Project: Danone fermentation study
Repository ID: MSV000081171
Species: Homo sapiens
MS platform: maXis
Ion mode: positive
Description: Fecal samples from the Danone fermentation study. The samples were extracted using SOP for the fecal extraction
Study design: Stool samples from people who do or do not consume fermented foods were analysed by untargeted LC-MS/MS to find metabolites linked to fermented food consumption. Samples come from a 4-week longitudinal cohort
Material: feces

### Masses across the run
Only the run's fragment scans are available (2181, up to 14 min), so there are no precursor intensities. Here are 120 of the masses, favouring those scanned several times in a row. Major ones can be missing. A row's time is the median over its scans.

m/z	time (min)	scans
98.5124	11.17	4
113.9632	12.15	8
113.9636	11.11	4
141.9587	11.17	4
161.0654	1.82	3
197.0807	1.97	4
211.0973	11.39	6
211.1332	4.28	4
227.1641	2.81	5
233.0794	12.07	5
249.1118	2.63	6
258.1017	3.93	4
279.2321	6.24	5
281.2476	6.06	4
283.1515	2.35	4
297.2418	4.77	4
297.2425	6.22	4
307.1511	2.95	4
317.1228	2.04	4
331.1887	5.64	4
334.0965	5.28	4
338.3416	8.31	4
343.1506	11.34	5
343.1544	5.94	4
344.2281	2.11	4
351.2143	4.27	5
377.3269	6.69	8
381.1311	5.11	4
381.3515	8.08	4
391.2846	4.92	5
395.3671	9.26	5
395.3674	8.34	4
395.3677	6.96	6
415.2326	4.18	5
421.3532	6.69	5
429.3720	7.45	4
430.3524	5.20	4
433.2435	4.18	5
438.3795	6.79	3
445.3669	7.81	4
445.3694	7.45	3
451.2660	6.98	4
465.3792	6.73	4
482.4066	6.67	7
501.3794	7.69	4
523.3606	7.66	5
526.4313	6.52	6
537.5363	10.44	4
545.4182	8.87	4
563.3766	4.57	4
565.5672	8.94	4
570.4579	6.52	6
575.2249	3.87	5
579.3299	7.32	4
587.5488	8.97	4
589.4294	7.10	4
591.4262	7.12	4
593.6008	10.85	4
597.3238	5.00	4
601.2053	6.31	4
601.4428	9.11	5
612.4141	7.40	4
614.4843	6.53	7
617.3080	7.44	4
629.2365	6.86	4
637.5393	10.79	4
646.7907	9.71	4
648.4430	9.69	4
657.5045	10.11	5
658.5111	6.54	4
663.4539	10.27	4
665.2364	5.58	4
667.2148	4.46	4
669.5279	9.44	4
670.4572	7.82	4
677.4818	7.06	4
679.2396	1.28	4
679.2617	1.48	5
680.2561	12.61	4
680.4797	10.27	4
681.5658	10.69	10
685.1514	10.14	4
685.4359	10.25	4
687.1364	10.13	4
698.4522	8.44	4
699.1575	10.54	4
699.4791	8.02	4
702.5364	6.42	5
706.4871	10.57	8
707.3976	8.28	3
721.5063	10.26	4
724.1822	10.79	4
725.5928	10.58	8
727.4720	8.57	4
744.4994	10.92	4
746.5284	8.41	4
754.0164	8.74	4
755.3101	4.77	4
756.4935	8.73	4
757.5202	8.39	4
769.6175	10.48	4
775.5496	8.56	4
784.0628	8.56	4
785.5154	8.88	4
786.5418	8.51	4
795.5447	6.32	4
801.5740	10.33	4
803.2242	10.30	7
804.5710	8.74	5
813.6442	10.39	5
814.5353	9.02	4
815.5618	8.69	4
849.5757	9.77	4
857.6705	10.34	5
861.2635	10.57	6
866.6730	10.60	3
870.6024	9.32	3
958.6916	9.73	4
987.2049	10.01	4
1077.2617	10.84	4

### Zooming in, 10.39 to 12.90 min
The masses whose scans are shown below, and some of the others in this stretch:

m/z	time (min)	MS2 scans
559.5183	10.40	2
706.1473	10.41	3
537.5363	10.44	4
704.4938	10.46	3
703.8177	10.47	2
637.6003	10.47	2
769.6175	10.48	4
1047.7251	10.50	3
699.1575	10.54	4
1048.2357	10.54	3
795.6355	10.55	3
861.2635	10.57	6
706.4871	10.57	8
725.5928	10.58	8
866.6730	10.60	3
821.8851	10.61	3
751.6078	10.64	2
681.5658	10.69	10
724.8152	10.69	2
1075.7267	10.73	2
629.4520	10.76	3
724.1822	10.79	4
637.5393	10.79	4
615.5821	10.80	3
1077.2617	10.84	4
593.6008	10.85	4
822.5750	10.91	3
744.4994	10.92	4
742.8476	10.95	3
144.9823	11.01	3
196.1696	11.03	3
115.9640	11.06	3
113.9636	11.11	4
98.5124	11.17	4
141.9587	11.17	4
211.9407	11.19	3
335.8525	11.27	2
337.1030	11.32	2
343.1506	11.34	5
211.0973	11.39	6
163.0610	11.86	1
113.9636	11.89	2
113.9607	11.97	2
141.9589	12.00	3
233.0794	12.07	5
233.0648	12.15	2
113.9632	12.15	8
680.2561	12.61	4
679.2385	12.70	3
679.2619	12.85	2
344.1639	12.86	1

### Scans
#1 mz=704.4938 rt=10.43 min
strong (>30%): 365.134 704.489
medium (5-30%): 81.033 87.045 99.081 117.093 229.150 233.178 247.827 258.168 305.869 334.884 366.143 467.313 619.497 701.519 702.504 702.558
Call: Fragments with one fitting formula: 99.081 C6H11O+, 87.045 C4H7O2+.

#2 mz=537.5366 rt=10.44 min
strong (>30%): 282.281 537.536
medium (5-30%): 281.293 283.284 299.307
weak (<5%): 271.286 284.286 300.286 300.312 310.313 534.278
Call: Composition C34H69N2O2+; not identified further. A better scan would help confirm this.

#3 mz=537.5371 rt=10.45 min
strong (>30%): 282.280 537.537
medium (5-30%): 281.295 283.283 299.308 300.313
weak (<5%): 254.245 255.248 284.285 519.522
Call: Tentatively N-[2-(hexadecanoylamino)ethyl]hexadecanamide, CCCCCCCCCCCCCCCC(=O)NCCNC(=O)CCCCCCCCCCCCCCC or a related isomer (C34H68N2O2, [M+H]+). Confidence 0.68. Class: Fatty Acyls.
Peak assignments: 537.537 = C34H69N2O2+ (precursor); 282.280 = C18H36NO+; 281.295 = C18H37N2+

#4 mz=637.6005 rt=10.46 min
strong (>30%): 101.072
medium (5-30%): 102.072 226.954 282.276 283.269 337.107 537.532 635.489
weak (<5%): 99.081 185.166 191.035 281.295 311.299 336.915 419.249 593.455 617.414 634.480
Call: Reads as inorganic or metal-containing ion. A better scan would help confirm this. Confidence 0.78.

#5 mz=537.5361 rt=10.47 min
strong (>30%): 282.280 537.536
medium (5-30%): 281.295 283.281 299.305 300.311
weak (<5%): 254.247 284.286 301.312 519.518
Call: Tentatively N-[2-(hexadecanoylamino)ethyl]hexadecanamide, CCCCCCCCCCCCCCCC(=O)NCCNC(=O)CCCCCCCCCCCCCCC or a related isomer (C34H68N2O2, [M+H]+). Confidence 0.68. Class: Fatty Acyls.
Peak assignments: 537.536 = C34H69N2O2+ (precursor); 299.305 = C18H39N2O+; 282.280 = C18H36NO+; 281.295 = C18H37N2+

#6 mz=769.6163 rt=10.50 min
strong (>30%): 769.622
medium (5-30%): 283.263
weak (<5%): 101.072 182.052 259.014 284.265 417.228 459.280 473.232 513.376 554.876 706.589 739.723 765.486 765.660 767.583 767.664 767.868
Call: Fragments with one fitting formula: 101.072 C4H9N2O+.

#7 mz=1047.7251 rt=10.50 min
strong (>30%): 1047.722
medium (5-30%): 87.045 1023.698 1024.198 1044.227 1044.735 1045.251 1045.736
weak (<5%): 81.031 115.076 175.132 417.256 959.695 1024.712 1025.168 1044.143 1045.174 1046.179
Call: Fragments with one fitting formula: 115.076 C6H11O2+, 87.045 C4H7O2+.

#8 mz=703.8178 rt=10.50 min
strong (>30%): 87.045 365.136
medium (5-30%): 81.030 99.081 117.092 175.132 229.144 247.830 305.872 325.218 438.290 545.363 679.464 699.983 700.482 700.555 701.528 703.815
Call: Fragments with one fitting formula: 117.092 C6H13O2+, 99.081 C6H11O+, 87.045 C4H7O2+.

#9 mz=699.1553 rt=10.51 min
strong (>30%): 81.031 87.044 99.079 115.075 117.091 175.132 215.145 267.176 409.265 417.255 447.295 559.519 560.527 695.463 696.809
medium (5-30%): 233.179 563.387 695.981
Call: Fragments with one fitting formula: 115.075 C6H11O2+, 87.044 C4H7O2+.

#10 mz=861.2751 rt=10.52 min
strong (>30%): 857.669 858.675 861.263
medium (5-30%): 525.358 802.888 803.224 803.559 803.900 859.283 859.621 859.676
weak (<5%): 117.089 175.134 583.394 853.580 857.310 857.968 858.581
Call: Ion formula probably C36H49N2O22+. This ion alone may not settle the call.

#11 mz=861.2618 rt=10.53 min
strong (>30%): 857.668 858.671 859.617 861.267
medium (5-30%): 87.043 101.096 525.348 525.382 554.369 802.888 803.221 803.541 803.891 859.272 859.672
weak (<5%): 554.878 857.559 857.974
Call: Fragments with one fitting formula: 101.096 C6H13O+, 87.043 C4H7O2+.

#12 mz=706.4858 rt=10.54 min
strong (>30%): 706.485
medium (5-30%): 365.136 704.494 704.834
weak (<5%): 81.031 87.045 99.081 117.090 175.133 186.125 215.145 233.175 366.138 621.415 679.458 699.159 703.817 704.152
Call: Fragments with one fitting formula: 99.081 C6H11O+, 87.045 C4H7O2+.

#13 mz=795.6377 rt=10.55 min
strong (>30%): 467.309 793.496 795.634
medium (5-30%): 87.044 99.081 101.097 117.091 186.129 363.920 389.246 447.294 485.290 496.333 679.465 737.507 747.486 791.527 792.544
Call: Fragments with one fitting formula: 117.091 C6H13O2+, 101.097 C6H13O+, 87.044 C4H7O2+.

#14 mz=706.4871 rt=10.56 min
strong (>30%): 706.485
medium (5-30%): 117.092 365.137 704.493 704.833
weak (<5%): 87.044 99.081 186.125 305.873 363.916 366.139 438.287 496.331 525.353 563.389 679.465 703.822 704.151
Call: Fragments with one fitting formula: 117.092 C6H13O2+, 99.081 C6H11O+, 87.044 C4H7O2+.

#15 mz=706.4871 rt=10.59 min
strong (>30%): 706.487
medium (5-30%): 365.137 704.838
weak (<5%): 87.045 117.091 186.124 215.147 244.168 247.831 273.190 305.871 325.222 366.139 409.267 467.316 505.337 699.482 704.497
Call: Fragments with one fitting formula: 117.091 C6H13O2+, 87.045 C4H7O2+.

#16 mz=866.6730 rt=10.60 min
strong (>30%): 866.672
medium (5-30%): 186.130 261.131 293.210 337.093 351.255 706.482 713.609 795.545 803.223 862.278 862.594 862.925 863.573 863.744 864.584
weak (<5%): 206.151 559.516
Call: Ion formula probably C48H93NNaO10+. This ion alone may not settle the call.

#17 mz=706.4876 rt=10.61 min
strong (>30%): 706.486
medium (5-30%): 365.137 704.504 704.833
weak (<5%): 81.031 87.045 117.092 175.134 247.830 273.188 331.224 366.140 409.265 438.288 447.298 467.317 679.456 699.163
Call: Fragments with one fitting formula: 117.092 C6H13O2+.

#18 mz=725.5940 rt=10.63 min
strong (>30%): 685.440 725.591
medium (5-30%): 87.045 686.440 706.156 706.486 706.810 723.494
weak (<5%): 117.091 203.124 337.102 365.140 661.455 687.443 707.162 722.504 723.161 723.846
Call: Fragments with one fitting formula: 117.091 C6H13O2+, 87.045 C4H7O2+.

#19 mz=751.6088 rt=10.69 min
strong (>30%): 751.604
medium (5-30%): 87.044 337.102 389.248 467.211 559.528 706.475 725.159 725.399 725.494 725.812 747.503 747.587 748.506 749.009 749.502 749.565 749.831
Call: Fragments with one fitting formula: 87.044 C4H7O2+.

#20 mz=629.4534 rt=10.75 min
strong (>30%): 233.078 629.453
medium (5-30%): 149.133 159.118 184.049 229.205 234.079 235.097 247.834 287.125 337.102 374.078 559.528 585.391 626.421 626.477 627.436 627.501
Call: Ion formula probably C37H61N2O6+. A better scan would help confirm this.

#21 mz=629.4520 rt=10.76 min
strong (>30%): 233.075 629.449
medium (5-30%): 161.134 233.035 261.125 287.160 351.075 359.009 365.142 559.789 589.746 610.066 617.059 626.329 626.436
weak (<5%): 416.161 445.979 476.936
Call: Ion formula probably C37H61N2O6+. A better scan would help confirm this.

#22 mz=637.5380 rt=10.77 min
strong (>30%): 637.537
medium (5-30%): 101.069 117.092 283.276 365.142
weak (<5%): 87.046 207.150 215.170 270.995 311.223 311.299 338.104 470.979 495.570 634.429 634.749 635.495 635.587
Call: Reads as inorganic or metal-containing ion. A better scan would help confirm this. Confidence 0.78.

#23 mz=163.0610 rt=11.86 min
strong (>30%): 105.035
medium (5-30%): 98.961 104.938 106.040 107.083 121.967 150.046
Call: Ion formula probably C7H7N4O+. A better scan would help confirm this.

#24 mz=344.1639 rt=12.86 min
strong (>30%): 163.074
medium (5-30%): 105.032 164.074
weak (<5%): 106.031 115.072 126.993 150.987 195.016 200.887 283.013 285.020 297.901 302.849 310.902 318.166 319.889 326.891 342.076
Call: Formula candidates: C15H26N3O4S+, score 0.09.

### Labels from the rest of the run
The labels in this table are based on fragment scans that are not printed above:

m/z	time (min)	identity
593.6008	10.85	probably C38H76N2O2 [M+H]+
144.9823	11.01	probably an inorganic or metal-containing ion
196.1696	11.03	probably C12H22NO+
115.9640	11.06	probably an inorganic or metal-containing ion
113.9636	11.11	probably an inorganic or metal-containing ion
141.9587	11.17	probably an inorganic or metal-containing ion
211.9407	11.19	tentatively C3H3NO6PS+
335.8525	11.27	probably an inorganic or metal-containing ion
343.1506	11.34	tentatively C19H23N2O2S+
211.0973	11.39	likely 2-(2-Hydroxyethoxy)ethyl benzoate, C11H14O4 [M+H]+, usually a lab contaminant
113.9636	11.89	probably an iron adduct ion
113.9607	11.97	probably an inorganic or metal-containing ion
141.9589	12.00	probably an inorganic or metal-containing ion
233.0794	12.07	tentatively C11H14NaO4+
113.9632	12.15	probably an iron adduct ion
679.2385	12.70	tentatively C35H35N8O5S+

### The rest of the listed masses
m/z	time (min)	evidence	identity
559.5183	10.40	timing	probably [M+Na]+ of the molecule that gives 537.5363 (tentatively N-[2-(hexadecanoylamino)ethyl]hexadecanamide or an isomer), usually a lab contaminant
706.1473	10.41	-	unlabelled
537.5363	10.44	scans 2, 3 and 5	tentatively N-[2-(hexadecanoylamino)ethyl]hexadecanamide or an isomer, C34H68N2O2 [M+H]+, usually a lab contaminant
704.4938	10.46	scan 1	unlabelled
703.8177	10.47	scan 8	unlabelled
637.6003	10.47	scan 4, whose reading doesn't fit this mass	unlabelled
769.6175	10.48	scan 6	unlabelled
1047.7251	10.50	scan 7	unlabelled
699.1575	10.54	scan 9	unlabelled
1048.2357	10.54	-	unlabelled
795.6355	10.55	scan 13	unlabelled
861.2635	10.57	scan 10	tentatively C36H49N2O22+
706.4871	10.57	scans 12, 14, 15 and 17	unlabelled
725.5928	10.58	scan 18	unlabelled
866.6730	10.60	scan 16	tentatively C48H93NNaO10+
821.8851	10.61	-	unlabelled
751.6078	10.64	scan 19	unlabelled
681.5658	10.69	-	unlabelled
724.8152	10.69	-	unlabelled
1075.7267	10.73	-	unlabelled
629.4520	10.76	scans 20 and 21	tentatively C37H61N2O6+
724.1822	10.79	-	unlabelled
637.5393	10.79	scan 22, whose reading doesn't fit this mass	unlabelled
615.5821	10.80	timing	probably [M+Na]+ of the molecule that gives 593.6008 (C38H76N2O2)
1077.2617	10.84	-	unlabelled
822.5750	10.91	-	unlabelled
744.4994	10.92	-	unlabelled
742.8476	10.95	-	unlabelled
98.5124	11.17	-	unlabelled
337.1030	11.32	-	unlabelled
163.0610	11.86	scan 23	tentatively C7H7N4O+
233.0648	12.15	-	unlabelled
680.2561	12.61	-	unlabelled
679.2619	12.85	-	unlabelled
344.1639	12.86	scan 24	unlabelled

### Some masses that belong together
- At 10.44 min, 2 masses probably come from one molecule, tentatively N-[2-(hexadecanoylamino)ethyl]hexadecanamide or an isomer (C34H68N2O2), usually a lab contaminant: 537.5363 [M+H]+ and 559.5183 [M+Na]+.
- At 10.85 min, 2 masses probably come from one molecule, C38H76N2O2: 593.6008 [M+H]+ and 615.5821 [M+Na]+.